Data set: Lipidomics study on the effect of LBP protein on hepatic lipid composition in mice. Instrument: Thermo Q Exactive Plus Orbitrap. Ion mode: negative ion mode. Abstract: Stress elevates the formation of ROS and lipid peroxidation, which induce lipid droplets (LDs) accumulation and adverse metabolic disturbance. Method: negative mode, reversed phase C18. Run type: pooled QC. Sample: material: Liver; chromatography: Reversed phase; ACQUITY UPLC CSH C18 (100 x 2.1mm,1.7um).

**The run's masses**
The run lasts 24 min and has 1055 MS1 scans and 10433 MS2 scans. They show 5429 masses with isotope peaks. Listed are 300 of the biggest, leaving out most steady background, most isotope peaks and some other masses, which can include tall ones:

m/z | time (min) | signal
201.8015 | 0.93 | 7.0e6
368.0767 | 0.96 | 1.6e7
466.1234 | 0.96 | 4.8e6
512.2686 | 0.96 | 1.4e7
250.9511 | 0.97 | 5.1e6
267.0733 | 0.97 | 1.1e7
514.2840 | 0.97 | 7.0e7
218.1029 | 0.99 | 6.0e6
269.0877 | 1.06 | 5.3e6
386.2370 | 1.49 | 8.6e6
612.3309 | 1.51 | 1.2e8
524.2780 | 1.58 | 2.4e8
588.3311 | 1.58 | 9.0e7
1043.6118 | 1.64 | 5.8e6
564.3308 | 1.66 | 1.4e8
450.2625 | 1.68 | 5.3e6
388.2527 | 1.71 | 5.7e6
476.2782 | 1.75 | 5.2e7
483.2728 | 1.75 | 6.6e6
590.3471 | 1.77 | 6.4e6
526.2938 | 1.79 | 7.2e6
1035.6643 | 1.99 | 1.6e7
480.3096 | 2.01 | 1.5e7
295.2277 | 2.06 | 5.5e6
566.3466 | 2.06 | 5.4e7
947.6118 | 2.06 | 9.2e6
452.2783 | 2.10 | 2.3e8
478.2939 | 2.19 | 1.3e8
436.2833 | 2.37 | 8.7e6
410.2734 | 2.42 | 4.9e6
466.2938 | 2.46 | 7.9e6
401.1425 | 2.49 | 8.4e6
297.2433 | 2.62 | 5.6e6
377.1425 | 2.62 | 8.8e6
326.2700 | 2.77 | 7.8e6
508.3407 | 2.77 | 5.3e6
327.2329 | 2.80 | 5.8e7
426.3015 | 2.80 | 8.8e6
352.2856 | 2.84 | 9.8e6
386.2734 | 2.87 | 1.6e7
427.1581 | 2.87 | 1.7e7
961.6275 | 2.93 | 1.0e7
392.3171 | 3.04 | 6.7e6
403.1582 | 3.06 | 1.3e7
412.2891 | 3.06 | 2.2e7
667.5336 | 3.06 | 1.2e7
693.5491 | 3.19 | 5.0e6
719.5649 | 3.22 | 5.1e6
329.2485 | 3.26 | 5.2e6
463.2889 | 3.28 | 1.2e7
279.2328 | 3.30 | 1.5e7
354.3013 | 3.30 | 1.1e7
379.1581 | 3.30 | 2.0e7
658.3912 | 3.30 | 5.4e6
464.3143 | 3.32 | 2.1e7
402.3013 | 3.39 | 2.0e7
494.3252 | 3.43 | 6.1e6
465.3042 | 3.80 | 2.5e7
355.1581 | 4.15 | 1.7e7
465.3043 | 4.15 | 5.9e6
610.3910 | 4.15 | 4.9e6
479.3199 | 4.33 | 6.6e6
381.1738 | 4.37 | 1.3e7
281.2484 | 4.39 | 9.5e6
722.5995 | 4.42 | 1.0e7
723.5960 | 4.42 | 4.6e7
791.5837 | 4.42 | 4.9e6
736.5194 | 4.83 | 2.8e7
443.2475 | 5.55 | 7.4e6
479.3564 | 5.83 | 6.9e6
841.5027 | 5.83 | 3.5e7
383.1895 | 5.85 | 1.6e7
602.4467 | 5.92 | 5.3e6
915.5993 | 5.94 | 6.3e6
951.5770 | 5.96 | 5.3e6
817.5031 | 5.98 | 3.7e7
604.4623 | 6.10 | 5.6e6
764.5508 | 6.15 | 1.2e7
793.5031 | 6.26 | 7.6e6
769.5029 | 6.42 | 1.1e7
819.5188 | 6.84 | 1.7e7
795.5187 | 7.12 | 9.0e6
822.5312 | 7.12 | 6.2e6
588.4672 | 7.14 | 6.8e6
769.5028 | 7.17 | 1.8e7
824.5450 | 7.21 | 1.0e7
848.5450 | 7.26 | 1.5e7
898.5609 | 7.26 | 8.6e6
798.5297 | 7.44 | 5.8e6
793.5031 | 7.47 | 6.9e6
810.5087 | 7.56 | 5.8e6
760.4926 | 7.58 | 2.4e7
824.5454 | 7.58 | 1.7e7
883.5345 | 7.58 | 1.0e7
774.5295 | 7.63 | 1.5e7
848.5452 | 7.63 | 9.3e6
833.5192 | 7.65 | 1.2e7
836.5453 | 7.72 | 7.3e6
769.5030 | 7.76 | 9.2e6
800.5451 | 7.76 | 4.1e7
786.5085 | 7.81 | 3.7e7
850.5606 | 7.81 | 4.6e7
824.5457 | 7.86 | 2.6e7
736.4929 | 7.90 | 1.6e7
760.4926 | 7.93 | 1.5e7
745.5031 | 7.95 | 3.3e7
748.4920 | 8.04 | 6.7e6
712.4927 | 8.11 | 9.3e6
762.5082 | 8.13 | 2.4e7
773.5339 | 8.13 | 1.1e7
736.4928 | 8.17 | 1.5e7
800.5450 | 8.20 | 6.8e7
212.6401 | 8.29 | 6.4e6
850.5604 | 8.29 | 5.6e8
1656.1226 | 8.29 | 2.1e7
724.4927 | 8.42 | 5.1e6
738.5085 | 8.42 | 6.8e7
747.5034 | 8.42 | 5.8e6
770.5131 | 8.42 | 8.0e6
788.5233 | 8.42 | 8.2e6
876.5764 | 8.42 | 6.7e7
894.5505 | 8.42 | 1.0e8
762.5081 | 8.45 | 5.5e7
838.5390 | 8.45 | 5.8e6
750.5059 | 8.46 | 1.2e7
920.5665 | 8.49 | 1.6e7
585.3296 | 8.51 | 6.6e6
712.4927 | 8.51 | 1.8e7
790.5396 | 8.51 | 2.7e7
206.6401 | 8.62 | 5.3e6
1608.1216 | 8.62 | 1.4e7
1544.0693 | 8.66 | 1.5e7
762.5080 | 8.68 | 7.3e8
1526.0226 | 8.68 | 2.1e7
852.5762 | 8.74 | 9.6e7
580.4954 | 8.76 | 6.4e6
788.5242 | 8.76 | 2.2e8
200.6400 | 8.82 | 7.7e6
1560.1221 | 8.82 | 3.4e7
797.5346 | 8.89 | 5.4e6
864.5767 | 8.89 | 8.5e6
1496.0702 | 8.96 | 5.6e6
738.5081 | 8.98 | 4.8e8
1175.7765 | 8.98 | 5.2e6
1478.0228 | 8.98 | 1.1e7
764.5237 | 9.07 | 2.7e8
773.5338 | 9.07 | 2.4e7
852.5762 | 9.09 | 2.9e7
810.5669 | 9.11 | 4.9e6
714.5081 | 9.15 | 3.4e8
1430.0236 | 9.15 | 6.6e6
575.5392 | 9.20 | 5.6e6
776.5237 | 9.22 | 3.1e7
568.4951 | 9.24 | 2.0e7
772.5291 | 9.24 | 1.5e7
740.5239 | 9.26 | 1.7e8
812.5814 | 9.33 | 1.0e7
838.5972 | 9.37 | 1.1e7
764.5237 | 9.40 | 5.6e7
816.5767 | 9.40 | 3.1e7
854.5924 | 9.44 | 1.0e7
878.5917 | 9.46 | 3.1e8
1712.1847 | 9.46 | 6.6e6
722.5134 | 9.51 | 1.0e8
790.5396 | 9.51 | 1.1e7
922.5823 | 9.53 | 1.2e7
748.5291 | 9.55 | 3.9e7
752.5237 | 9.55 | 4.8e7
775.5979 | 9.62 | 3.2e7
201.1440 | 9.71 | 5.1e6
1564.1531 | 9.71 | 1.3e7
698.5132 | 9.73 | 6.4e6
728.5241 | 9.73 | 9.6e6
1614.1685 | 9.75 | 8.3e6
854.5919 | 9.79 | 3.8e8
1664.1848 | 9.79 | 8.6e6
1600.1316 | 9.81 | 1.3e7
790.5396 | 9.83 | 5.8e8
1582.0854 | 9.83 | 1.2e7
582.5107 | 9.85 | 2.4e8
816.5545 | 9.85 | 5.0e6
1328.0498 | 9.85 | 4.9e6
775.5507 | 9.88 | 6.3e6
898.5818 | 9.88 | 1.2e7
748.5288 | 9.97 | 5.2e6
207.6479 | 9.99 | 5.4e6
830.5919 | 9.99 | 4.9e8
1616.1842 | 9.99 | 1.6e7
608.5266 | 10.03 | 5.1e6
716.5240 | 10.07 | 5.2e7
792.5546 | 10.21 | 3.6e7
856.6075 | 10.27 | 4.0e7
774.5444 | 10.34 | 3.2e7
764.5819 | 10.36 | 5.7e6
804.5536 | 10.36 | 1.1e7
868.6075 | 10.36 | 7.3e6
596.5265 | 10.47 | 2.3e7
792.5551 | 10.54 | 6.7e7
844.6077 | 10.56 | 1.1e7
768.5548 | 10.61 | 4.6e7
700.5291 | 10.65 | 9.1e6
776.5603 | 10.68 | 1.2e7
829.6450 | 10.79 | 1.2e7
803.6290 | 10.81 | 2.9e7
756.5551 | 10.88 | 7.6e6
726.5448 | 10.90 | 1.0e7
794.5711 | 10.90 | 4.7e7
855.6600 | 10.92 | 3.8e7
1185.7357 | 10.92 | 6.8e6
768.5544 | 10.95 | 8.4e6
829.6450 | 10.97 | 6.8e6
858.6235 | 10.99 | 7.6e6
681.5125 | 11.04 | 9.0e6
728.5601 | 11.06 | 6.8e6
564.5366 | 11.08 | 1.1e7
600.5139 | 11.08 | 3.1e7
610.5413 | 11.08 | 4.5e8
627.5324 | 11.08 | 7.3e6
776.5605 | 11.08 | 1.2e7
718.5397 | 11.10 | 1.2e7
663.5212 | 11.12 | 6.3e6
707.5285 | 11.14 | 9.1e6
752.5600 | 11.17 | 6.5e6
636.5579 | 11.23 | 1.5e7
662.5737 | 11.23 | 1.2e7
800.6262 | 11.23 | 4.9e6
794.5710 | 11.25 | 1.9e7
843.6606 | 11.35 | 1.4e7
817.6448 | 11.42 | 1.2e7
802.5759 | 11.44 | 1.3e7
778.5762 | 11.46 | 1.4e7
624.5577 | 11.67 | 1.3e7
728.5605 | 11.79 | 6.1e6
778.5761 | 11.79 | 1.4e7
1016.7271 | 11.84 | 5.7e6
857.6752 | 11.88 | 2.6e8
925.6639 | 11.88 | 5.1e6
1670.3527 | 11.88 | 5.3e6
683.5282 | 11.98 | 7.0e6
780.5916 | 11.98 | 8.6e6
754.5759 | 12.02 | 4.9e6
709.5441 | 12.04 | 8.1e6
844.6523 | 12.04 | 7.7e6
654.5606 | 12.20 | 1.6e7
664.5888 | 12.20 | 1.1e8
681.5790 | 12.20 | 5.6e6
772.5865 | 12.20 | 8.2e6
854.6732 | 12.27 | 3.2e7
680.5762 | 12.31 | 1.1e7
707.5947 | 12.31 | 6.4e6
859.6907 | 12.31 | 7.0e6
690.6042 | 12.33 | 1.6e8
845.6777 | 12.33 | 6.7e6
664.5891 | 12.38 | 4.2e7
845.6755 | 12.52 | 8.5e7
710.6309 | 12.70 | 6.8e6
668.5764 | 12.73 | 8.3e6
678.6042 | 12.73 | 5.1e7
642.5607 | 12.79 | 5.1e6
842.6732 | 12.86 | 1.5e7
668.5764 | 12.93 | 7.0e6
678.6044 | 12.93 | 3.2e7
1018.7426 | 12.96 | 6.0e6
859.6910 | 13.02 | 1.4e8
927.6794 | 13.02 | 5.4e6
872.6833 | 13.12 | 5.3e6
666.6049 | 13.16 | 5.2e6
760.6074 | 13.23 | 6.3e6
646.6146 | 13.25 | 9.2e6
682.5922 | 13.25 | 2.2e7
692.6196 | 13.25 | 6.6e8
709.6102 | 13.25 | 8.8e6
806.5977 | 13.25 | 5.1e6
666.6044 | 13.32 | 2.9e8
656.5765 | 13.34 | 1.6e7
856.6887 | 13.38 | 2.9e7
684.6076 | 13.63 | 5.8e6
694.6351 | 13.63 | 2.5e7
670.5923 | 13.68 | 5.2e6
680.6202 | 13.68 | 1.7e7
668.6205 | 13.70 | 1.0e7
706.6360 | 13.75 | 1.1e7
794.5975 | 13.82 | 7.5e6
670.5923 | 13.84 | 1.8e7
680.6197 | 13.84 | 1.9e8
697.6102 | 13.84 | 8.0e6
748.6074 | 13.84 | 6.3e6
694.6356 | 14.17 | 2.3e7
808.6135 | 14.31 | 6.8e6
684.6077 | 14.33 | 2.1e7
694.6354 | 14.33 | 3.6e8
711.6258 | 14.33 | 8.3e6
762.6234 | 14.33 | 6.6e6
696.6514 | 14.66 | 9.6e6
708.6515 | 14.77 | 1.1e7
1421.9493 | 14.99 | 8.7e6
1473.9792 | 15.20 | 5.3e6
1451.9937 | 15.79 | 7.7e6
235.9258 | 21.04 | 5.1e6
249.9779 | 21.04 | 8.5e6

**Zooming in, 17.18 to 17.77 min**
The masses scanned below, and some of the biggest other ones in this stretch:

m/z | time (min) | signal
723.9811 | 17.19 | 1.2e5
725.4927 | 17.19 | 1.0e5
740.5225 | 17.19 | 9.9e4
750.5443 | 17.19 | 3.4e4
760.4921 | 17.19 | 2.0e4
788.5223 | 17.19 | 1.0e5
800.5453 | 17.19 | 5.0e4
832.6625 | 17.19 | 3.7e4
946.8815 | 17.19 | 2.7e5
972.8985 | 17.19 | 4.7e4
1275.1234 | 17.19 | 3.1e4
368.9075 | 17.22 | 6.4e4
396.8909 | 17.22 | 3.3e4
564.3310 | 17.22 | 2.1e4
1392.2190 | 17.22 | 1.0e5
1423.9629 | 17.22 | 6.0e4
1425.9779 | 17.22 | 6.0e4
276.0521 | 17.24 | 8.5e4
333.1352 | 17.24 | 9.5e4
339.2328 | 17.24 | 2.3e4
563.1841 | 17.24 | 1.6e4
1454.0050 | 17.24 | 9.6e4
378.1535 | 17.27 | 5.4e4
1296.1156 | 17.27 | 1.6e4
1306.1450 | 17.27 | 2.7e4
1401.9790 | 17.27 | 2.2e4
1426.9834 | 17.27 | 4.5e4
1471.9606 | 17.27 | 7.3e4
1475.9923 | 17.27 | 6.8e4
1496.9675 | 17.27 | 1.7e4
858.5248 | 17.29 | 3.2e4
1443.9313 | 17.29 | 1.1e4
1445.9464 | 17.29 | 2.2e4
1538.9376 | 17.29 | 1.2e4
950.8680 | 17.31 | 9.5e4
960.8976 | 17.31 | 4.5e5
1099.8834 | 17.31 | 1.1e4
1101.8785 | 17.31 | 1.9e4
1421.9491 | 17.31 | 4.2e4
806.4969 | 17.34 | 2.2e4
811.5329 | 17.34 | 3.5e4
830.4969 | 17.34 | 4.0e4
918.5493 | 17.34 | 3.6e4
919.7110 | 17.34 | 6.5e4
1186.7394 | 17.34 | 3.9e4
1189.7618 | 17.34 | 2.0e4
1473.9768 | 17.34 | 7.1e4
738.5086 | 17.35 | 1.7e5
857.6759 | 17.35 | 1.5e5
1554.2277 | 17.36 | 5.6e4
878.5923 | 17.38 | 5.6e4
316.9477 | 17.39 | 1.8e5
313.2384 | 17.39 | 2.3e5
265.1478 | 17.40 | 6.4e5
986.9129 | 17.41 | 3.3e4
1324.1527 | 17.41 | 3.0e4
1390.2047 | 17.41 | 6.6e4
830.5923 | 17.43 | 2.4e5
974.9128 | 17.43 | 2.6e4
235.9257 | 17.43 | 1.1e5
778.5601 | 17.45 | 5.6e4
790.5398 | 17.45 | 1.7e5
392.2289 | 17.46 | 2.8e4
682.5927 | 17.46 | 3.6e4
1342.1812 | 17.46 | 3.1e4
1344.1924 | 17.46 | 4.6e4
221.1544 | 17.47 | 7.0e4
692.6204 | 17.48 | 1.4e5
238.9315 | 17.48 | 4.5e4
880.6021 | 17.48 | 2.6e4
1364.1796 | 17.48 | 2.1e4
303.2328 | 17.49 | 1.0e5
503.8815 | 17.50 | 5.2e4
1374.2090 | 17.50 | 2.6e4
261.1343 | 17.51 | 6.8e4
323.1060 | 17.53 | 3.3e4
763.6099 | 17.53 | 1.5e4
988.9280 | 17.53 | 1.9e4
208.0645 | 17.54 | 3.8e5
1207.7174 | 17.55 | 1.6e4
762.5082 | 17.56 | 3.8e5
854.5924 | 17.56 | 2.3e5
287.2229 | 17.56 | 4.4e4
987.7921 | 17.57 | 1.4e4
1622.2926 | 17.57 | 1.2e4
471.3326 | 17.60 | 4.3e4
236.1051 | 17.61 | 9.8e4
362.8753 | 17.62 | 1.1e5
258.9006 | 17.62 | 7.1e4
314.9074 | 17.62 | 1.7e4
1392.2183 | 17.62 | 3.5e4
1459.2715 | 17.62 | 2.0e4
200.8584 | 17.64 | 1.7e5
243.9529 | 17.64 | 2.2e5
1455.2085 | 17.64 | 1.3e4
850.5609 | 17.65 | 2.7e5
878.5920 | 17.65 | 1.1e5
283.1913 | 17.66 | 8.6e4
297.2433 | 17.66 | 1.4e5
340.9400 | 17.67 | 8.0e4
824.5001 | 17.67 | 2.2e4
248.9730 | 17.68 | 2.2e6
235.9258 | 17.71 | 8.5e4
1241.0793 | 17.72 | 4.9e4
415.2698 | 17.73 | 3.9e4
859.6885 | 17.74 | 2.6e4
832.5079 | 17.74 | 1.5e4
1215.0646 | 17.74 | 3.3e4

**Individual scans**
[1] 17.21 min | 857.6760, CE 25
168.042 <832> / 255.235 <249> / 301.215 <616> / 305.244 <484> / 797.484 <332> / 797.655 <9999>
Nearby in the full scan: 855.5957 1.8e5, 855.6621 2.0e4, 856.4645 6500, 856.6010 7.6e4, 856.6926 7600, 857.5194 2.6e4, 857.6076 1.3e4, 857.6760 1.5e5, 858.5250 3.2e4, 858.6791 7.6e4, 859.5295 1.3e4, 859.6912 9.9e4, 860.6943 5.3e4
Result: Lipid: SM 42:2;O2 (C47H93N2O6P, [M+HCOO]-).
Fragment ions: 305.244 = C15H33N2O4- | 797.655 = C46H90N2O6P- (C2H4O2 lost)

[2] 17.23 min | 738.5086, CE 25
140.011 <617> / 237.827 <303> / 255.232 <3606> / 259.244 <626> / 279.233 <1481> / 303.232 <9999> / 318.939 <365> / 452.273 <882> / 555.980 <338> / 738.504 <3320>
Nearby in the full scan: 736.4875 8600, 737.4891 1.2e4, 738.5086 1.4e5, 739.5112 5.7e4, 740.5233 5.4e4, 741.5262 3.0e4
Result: phosphatidylethanolamine; PE 36:4; C41H74NO8P; [M-H]-.
Fragment ions: 140.011 = C2H7NO4P- | 255.232 = C16H31O2- | 259.244 = C19H31- | 279.233 = C18H31O2- | 303.232 = C20H31O2- | 738.504 = C41H73NO8P- precursor

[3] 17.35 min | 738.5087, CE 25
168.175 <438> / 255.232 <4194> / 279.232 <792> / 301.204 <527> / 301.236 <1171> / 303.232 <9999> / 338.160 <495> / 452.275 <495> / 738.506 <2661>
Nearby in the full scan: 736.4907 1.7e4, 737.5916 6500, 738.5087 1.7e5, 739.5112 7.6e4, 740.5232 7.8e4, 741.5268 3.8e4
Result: C41H73NO8P-; most likely C41H74NO8P as [M-H]-. No structure assigned. Likely class: Glycerophospholipids.
Fragment ions: 255.232 = C16H31O2- | 279.232 = C18H31O2- | 303.232 = C20H31O2- | 738.506 = C41H73NO8P- precursor

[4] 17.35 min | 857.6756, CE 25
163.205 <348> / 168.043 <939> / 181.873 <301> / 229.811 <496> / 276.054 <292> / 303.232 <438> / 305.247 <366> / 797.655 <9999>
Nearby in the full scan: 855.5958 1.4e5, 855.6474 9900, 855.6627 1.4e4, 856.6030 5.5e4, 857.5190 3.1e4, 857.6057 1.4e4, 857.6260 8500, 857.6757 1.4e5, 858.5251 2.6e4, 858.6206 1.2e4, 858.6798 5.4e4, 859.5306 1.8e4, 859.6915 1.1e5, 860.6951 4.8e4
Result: Lipid: SM 42:2;O2 (C47H93N2O6P, [M+HCOO]-).
Fragment ions: 168.043 = C4H11NO4P- | 303.232 = C20H31O2- | 797.655 = C46H90N2O6P- (C2H4O2 lost)

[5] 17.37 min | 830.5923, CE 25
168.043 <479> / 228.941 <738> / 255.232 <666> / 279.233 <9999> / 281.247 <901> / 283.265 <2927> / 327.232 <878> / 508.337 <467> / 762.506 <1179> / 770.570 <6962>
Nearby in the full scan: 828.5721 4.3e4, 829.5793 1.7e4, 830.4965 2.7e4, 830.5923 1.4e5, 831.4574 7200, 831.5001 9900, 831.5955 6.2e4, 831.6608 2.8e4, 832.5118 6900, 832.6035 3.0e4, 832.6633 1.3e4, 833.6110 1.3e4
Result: Fragments are those of a phosphatidylcholine. Mass fits PC 18:0_18:2, C44H84NO8P, as [M+HCOO]-.
Fragment ions: 168.043 = C4H11NO4P- | 279.233 = C18H31O2- | 281.247 = C18H33O2- | 327.232 = C22H31O2- | 770.570 = C43H81NO8P- (C2H4O2 lost)

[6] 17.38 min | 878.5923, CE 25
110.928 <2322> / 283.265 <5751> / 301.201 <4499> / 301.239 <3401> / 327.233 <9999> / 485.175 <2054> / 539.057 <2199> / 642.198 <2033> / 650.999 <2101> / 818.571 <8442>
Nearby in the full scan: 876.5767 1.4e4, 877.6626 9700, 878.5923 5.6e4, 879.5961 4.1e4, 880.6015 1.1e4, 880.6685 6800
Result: The fragments point to phosphatidylcholine: PC 18:0_22:6, C48H84NO8P, [M+HCOO]-. Chain lengths come from the fragments; sn-positions and double-bond positions are open.
Fragment ions: 283.265 = C18H35O2- | 301.201 = C16H29O5- | 327.233 = C22H31O2- | 818.571 = C47H81NO8P- (C2H4O2 lost)

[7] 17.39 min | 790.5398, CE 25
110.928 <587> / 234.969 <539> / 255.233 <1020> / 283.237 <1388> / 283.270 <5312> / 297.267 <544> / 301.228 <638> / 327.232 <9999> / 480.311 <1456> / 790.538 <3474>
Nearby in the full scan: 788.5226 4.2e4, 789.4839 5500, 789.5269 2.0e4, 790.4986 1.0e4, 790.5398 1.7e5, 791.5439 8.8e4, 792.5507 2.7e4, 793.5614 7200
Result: C45H77NO8P-; most likely C45H78NO8P as [M-H]-. No structure assigned. Likely class: Glycerophospholipids.
Fragment ions: 255.233 = C16H31O2- | 327.232 = C22H31O2- | 480.311 = C30H42NO4- | 790.538 = C45H77NO8P- precursor

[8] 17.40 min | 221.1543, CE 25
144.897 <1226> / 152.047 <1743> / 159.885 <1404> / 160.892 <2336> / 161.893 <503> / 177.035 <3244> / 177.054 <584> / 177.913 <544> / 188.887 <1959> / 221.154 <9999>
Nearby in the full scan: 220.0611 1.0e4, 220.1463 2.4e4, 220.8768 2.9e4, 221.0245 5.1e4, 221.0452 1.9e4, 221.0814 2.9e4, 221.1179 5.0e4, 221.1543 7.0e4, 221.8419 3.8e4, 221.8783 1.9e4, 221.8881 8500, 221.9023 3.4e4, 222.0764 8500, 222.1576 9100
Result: Best ion formula, uncertain: C14H21O2-. May be an in-source fragment. The spectrum may be mixed.

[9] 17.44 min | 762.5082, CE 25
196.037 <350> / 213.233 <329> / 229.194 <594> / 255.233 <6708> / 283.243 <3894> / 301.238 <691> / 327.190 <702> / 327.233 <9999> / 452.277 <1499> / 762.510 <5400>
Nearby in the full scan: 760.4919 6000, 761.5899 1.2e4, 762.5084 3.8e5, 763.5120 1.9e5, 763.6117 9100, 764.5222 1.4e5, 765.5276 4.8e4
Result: Level 3: PE 16:0_22:6 | C43H74NO8P | [M-H]-.
Fragment ions: 255.233 = C16H31O2- | 283.243 = C21H31- | 301.238 = C17H33O4- | 327.233 = C22H31O2- | 452.277 = C21H43NO7P- | 762.510 = C43H73NO8P- precursor

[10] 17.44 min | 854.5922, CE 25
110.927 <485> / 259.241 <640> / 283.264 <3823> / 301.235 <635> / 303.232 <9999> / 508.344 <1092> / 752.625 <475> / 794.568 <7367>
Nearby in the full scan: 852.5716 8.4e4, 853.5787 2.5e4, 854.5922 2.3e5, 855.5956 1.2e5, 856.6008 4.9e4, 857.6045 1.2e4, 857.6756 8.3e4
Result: [M+HCOO]- of PC 18:0_20:4, C46H84NO8P (rule-based lipid annotation).
Fragment ions: 283.264 = C18H35O2- | 303.232 = C20H31O2- | 794.568 = C45H81NO8P- (C2H4O2 lost)

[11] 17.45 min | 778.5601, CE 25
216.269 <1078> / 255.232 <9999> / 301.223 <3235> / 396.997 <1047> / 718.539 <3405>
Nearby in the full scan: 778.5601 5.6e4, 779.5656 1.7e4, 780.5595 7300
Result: phosphatidylcholine; PC 16:0_16:0; C40H80NO8P; [M+HCOO]-.
Fragment ions: 255.232 = C16H31O2- | 718.539 = C39H77NO8P- (C2H4O2 lost)

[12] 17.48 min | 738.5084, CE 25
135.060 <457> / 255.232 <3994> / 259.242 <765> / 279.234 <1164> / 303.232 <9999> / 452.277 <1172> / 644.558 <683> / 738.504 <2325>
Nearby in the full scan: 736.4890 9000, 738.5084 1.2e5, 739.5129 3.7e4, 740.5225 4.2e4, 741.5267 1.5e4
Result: C41H73NO8P-; most likely C41H74NO8P as [M-H]-. No structure assigned. Likely class: Glycerophospholipids.
Fragment ions: 255.232 = C16H31O2- | 259.242 = C19H31- | 279.234 = C18H31O2- | 303.232 = C20H31O2- | 452.277 = C21H43NO7P- | 738.504 = C41H73NO8P- precursor

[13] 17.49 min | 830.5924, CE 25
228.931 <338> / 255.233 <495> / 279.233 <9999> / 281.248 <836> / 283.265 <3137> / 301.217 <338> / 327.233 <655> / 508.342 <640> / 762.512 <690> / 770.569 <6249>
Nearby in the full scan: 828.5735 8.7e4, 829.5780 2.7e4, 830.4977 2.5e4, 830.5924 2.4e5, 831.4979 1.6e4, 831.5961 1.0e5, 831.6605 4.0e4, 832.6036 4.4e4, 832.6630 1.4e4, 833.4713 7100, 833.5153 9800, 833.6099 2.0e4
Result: [M+HCOO]- of PC 18:0_18:2, C44H84NO8P (rule-based lipid annotation).
Fragment ions: 255.233 = C16H31O2- | 279.233 = C18H31O2- | 281.248 = C18H33O2- | 283.265 = C18H35O2- | 327.233 = C22H31O2- | 770.569 = C43H81NO8P- (C2H4O2 lost)

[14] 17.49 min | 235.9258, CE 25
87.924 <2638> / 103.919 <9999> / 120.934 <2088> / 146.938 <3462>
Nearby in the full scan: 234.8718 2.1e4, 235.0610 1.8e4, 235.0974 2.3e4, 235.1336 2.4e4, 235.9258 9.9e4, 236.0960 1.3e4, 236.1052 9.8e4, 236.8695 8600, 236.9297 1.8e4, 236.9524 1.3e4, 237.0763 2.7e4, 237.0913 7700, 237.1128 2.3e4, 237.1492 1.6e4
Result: Likely inorganic or metal-containing ion. The spectrum may be mixed.

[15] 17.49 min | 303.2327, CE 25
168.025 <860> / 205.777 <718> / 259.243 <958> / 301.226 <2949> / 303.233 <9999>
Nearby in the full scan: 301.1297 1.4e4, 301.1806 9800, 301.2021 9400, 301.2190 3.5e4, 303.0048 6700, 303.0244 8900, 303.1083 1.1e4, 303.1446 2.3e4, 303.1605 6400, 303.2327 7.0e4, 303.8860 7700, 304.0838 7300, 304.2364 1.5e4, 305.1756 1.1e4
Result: Composition C20H31O2-; not identified further. This scan alone may not settle the call.

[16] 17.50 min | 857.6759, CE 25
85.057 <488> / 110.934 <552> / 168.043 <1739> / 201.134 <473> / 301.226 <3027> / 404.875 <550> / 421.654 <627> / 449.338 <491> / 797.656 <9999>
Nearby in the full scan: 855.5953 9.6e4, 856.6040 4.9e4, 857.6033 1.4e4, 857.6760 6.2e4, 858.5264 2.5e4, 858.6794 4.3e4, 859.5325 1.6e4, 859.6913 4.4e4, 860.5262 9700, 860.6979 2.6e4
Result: sphingomyelin; SM 42:2;O2; C47H93N2O6P; [M+HCOO]-.
Fragment ions: 168.043 = C4H11NO4P- | 449.338 = C26H45N2O4- | 797.656 = C46H90N2O6P- (C2H4O2 lost)

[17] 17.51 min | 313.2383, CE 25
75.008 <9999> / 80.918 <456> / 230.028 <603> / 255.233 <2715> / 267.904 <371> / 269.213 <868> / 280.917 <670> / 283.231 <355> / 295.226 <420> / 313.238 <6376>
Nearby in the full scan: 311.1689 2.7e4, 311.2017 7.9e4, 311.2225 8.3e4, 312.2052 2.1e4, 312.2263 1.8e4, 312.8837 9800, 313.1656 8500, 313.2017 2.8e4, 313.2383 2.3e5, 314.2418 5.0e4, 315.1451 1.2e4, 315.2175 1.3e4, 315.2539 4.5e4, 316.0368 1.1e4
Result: C18H33O4-; most likely C18H34O4 as [M-H]-. No structure assigned.

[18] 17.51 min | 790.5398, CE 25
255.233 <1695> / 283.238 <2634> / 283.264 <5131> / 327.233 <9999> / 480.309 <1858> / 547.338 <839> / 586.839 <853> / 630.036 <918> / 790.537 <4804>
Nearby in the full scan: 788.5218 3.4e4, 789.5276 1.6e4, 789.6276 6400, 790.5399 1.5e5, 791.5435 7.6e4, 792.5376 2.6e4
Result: C45H77NO8P-; most likely C45H78NO8P as [M-H]-. No structure assigned. Likely class: Glycerophospholipids.
Fragment ions: 255.233 = C16H31O2- | 283.264 = C18H35O2- | 327.233 = C22H31O2- | 480.309 = C23H47NO7P- | 790.537 = C45H77NO8P- precursor

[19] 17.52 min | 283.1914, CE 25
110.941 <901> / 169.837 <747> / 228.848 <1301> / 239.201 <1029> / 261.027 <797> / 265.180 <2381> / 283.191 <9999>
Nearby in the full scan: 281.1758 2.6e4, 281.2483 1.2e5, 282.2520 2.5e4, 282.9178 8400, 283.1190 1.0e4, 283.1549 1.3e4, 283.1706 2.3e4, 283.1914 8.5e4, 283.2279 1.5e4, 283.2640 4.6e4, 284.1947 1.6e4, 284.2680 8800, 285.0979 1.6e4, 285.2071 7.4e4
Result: Composition C16H27O4-; not identified further. This scan alone may not settle the call. The spectrum may be mixed.

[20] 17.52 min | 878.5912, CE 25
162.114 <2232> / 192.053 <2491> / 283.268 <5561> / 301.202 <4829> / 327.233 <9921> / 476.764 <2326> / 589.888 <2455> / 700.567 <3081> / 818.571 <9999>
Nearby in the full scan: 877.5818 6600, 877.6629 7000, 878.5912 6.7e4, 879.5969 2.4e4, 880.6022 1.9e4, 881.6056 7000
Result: Lipid PC 40:6 (C48H84NO8P, [M+HCOO]-); chains and positions are not fixed.
Fragment ions: 162.114 = C7H16NO3- | 301.202 = C16H29O5- | 327.233 = C22H31O2- | 700.567 = C47H74NO3- | 818.571 = C47H81NO8P- (C2H4O2 lost)

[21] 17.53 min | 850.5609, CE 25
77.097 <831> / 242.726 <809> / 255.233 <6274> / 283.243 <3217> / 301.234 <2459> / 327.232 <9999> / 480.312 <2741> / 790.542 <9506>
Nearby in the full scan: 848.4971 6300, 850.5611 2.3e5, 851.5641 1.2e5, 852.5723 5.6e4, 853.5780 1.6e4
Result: Lipid: PC 16:0_22:6 (C46H80NO8P, [M+HCOO]-).
Fragment ions: 255.233 = C16H31O2- | 283.243 = C21H31- | 327.232 = C22H31O2- | 480.312 = C30H42NO4-

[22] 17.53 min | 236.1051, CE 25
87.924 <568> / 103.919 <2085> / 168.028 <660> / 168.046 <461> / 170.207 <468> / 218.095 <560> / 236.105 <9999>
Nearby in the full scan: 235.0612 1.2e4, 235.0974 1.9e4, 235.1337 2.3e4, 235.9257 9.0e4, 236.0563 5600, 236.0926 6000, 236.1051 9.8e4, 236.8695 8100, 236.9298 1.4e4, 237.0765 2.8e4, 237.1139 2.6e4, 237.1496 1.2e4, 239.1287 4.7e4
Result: Likely inorganic or metal-containing ion. This scan alone may not settle the call. The spectrum may be mixed.

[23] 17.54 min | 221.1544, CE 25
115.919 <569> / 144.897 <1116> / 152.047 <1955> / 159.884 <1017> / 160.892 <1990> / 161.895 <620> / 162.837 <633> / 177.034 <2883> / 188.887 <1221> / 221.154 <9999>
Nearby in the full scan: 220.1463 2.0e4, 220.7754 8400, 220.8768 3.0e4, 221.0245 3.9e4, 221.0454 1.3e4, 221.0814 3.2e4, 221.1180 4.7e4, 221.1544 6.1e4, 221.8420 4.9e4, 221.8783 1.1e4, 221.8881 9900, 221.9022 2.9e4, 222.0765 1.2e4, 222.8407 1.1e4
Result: Composition C14H21O2-; not identified further. May be an in-source fragment. The spectrum may be mixed.

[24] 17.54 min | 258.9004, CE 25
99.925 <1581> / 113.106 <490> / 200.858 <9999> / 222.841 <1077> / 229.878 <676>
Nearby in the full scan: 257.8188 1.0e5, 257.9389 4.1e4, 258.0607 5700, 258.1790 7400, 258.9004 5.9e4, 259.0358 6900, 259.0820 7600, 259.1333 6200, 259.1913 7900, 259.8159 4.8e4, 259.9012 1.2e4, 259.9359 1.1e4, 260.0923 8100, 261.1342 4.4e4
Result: Likely inorganic or metal-containing ion.

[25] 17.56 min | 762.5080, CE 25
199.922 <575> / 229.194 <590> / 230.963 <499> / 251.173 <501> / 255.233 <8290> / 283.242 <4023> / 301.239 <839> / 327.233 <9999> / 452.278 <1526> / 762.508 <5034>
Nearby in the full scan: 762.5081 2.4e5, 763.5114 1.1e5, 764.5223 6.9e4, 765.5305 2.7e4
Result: phosphatidylethanolamine; PE 16:0_22:6; C43H74NO8P; [M-H]-.
Fragment ions: 255.233 = C16H31O2- | 283.242 = C21H31- | 327.233 = C22H31O2- | 452.278 = C21H43NO7P- | 762.508 = C43H73NO8P- precursor

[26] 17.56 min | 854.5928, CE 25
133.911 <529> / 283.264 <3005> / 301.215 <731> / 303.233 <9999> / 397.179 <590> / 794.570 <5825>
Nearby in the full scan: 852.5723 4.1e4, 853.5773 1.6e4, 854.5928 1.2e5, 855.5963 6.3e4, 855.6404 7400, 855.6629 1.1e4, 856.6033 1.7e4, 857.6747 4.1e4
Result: PC 18:0_20:4, C46H84NO8P, [M+HCOO]-; phosphatidylcholine by its class-specific fragments.
Fragment ions: 283.264 = C18H35O2- | 303.233 = C20H31O2- | 397.179 = C20H30O6P- | 794.570 = C45H81NO8P- (C2H4O2 lost)

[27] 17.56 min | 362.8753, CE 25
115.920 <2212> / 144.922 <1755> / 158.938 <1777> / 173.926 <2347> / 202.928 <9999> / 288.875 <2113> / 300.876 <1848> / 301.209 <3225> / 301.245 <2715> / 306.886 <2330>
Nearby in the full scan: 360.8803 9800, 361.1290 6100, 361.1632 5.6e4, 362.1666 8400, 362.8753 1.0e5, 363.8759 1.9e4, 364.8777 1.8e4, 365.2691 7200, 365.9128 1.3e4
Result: Likely inorganic or metal-containing ion.

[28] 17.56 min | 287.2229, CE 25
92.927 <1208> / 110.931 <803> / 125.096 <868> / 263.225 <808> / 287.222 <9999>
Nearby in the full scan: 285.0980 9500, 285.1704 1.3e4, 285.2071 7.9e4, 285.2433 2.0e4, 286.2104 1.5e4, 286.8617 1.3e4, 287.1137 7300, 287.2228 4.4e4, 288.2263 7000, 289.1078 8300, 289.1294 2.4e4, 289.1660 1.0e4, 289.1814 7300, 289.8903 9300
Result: Best ion formula, uncertain: C16H31O4-. Another ion of the same compound would help confirm this.

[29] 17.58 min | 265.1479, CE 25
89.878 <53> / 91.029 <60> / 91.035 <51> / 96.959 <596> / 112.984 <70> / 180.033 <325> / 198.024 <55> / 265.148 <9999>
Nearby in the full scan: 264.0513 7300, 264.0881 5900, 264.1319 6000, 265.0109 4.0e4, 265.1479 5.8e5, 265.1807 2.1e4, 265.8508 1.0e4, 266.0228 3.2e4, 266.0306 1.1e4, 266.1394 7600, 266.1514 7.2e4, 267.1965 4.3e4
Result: Best ion formula, uncertain: C12H25O4S-. This scan alone may not settle the call.

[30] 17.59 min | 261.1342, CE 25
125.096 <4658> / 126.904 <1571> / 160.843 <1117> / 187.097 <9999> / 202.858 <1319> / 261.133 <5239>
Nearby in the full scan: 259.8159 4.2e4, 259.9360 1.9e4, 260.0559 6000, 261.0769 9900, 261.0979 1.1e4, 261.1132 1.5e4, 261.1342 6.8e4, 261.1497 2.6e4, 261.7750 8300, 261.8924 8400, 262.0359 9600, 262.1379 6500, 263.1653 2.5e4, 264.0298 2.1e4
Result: Composition C12H21O6-; not identified further.
Fragment ions: 125.096 = C8H13O- | 187.097 = C9H15O4- (C3H6O2 lost) | 261.133 = C12H21O6- precursor

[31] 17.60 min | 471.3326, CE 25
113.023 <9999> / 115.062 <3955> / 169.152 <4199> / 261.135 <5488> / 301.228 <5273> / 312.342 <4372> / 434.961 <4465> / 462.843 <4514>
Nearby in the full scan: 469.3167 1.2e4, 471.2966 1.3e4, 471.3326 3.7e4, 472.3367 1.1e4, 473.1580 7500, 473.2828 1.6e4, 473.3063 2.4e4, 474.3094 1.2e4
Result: Best ion formula, uncertain: C26H47O7-. This scan alone may not settle the call. Some main peaks are unassigned, so the spectrum may be mixed.

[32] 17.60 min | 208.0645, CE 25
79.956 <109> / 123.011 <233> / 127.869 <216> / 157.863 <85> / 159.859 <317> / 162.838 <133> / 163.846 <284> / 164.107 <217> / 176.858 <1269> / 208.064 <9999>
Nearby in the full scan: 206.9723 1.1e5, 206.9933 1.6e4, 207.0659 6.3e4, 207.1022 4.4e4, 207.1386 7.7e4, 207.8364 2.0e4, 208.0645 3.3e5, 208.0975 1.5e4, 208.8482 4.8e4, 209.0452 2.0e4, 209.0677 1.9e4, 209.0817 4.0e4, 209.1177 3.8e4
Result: Likely inorganic or metal-containing ion.

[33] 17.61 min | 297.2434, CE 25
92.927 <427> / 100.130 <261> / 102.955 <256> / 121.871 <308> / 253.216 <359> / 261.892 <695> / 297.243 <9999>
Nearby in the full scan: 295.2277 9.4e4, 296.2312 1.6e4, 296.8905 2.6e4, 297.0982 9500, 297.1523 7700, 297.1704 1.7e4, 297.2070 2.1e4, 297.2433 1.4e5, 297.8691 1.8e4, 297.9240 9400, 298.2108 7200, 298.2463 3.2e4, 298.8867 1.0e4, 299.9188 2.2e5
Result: Best ion formula, uncertain: C18H33O3-. This scan alone may not settle the call.

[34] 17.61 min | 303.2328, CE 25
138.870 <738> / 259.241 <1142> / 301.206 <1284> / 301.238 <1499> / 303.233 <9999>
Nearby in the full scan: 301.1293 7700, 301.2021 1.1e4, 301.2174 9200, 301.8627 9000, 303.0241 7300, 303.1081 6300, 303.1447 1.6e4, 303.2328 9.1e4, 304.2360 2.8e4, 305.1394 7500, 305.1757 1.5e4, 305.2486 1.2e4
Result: Composition C20H31O2-; not identified further. This scan alone may not settle the call.

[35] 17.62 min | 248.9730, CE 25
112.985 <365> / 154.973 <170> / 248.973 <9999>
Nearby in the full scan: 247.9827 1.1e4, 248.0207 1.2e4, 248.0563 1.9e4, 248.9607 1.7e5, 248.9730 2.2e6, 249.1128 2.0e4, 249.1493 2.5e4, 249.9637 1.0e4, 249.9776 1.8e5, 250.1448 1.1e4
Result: Likely inorganic or metal-containing ion. This scan alone may not settle the call.

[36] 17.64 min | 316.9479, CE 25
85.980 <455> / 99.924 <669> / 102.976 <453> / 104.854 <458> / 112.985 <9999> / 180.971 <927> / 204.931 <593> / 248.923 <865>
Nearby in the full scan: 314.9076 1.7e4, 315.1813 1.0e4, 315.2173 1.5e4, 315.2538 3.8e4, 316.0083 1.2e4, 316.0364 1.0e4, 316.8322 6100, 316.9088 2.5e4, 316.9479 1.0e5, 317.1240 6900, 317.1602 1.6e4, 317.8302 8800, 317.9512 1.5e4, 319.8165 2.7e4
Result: Likely inorganic or metal-containing ion.

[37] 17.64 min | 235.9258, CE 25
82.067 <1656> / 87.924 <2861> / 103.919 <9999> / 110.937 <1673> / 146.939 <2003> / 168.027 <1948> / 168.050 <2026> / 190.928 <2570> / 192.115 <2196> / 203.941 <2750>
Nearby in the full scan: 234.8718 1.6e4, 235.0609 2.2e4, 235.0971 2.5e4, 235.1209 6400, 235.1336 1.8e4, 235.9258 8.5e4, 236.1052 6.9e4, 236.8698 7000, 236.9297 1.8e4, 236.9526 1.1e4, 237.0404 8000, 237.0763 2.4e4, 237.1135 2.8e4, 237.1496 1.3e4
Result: Likely inorganic or metal-containing ion.

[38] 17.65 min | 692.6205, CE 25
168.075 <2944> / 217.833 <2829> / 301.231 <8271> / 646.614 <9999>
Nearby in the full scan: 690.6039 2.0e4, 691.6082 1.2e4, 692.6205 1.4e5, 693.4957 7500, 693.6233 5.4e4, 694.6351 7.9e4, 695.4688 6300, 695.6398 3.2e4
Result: Composition C43H82NO5-; not identified further. Some main peaks are unassigned, so the spectrum may be mixed.

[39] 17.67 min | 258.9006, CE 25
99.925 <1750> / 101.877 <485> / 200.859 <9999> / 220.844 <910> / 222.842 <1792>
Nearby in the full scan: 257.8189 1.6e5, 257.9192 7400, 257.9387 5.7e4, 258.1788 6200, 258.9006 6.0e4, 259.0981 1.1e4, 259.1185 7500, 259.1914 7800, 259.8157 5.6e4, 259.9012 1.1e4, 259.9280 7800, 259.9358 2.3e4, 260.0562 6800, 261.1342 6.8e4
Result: Likely inorganic or metal-containing ion.

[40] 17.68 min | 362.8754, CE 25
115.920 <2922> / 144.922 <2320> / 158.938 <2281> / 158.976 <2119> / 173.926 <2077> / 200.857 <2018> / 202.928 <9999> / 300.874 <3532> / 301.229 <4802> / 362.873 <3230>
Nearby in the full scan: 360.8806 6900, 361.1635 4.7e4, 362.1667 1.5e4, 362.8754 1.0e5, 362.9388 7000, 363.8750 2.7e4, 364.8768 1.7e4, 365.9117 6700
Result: Likely inorganic or metal-containing ion.

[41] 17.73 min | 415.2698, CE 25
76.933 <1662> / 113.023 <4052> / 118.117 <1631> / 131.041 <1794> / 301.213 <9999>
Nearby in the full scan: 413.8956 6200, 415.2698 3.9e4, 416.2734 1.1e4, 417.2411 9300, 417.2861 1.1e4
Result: Best ion formula, uncertain: C22H39O7-. This scan alone may not settle the call. Some main peaks are unassigned, so the spectrum may be mixed.

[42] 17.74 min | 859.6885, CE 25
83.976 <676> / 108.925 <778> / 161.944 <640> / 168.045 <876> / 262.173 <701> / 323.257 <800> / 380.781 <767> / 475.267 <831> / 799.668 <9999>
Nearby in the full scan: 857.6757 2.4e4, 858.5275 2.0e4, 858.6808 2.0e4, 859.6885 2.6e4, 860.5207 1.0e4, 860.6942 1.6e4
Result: A weak lead: PE-Cer 44:1;O2, C46H93N2O6P, [M+CH3COO]-. This scan alone may not settle the call.
Fragment ions: 168.045 = C11H6NO- | 799.668 = C46H92N2O6P- (C2H4O2 lost)

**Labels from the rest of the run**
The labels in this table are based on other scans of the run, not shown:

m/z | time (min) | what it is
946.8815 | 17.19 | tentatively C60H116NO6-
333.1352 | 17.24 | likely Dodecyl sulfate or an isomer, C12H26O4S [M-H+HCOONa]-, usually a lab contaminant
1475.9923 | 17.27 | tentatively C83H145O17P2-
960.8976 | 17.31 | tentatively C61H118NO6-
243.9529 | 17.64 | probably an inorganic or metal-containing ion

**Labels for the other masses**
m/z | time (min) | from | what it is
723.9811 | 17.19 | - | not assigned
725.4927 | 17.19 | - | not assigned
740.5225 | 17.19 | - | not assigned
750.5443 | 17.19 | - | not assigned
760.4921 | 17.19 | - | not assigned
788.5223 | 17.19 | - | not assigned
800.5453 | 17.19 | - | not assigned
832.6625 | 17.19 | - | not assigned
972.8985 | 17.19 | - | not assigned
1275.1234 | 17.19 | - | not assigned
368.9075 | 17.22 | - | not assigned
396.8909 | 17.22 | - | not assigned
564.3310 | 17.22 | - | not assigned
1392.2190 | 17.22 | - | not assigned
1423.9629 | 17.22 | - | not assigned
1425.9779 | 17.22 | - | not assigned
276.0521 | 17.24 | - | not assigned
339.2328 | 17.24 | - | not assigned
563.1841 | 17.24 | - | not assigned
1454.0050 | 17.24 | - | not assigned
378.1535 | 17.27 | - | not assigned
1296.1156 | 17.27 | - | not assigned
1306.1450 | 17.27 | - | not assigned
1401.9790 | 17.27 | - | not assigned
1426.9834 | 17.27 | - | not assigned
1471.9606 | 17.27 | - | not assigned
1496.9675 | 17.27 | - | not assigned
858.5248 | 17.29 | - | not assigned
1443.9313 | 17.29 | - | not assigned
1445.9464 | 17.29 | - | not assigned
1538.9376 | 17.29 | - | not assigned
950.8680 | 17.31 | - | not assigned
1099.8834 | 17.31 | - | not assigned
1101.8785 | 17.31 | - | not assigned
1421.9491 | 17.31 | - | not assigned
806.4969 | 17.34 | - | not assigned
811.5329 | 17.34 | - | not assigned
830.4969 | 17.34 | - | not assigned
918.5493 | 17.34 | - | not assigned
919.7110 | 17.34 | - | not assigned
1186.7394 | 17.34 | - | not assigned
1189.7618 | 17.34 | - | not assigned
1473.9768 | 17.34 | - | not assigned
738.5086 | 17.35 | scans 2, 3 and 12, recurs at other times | PE 36:4, C41H74NO8P [M-H]- (perhaps background, or a peak's tail)
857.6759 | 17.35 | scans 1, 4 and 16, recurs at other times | SM 42:2;O2, C47H93N2O6P [M+HCOO]- (perhaps background, or a peak's tail)
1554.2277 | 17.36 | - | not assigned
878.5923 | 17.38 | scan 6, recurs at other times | PC 18:0_22:6, C48H84NO8P [M+HCOO]- (perhaps background, or a peak's tail)
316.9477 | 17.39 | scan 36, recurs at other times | probably an inorganic or metal-containing ion (perhaps background, or a peak's tail)
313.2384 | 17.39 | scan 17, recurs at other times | probably C18H34O4 [M-H]- (perhaps background, or a peak's tail)
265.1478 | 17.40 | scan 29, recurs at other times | tentatively C12H25O4S- (perhaps background, or a peak's tail)
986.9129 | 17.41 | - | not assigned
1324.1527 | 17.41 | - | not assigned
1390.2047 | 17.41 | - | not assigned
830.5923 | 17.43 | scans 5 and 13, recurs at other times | PC 18:0_18:2, C44H84NO8P [M+HCOO]- (perhaps background, or a peak's tail)
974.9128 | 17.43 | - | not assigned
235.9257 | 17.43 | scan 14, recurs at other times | probably an inorganic or metal-containing ion (perhaps background, or a peak's tail)
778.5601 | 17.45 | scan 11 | PC 16:0_16:0, C40H80NO8P [M+HCOO]-
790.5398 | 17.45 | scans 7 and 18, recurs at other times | probably C45H78NO8P [M-H]- (perhaps background, or a peak's tail)
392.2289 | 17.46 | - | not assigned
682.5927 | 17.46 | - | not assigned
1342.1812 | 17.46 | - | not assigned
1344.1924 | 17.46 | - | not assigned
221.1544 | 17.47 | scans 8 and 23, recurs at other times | tentatively C14H21O2- (the spectrum may be mixed) (perhaps background, or a peak's tail)
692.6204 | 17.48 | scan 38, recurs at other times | probably C43H82NO5- (the spectrum may be mixed) (perhaps background, or a peak's tail)
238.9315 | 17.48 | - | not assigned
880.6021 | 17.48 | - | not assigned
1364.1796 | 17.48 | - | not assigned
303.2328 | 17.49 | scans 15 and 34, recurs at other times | probably C20H31O2- (perhaps background, or a peak's tail)
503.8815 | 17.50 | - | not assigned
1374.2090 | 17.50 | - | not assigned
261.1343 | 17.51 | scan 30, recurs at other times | C12H21O6- (perhaps background, or a peak's tail)
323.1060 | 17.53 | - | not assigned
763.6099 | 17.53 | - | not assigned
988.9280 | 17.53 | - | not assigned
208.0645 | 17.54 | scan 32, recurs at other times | probably an inorganic or metal-containing ion (perhaps background, or a peak's tail)
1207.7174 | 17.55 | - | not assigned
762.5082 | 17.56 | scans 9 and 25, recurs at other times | PE 16:0_22:6, C43H74NO8P [M-H]- (perhaps background, or a peak's tail)
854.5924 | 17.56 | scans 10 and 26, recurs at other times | PC 18:0_20:4, C46H84NO8P [M+HCOO]- (perhaps background, or a peak's tail)
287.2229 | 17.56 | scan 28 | tentatively C16H31O4-
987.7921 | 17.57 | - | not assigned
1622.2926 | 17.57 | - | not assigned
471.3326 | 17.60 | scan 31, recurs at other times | tentatively C26H47O7- (the spectrum may be mixed) (perhaps background, or a peak's tail)
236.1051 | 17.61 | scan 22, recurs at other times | probably an inorganic or metal-containing ion (perhaps background, or a peak's tail)
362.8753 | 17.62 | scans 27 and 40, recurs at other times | probably an inorganic or metal-containing ion (perhaps background, or a peak's tail)
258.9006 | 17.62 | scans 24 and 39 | probably an inorganic or metal-containing ion
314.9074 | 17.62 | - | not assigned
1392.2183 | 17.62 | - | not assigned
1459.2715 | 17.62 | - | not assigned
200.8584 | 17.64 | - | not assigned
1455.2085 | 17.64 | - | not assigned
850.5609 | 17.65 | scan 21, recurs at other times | PC 16:0_22:6, C46H80NO8P [M+HCOO]- (perhaps background, or a peak's tail)
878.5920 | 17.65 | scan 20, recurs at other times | PC 40:6, C48H84NO8P [M+HCOO]- (perhaps background, or a peak's tail)
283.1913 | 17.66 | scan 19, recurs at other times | probably C16H27O4- (the spectrum may be mixed) (perhaps background, or a peak's tail)
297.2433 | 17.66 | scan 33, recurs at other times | tentatively C18H33O3- (perhaps background, or a peak's tail)
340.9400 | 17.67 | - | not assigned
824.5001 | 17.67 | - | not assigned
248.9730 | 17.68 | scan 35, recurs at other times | probably an inorganic or metal-containing ion (perhaps background, or a peak's tail)
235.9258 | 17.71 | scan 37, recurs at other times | probably an inorganic or metal-containing ion (perhaps background, or a peak's tail)
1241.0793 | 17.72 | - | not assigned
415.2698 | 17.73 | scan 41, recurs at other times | tentatively C22H39O7- (the spectrum may be mixed) (perhaps background, or a peak's tail)
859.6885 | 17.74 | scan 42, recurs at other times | tentatively PE-Cer 44:1;O2, C46H93N2O6P [M+CH3COO]- (perhaps background, or a peak's tail)
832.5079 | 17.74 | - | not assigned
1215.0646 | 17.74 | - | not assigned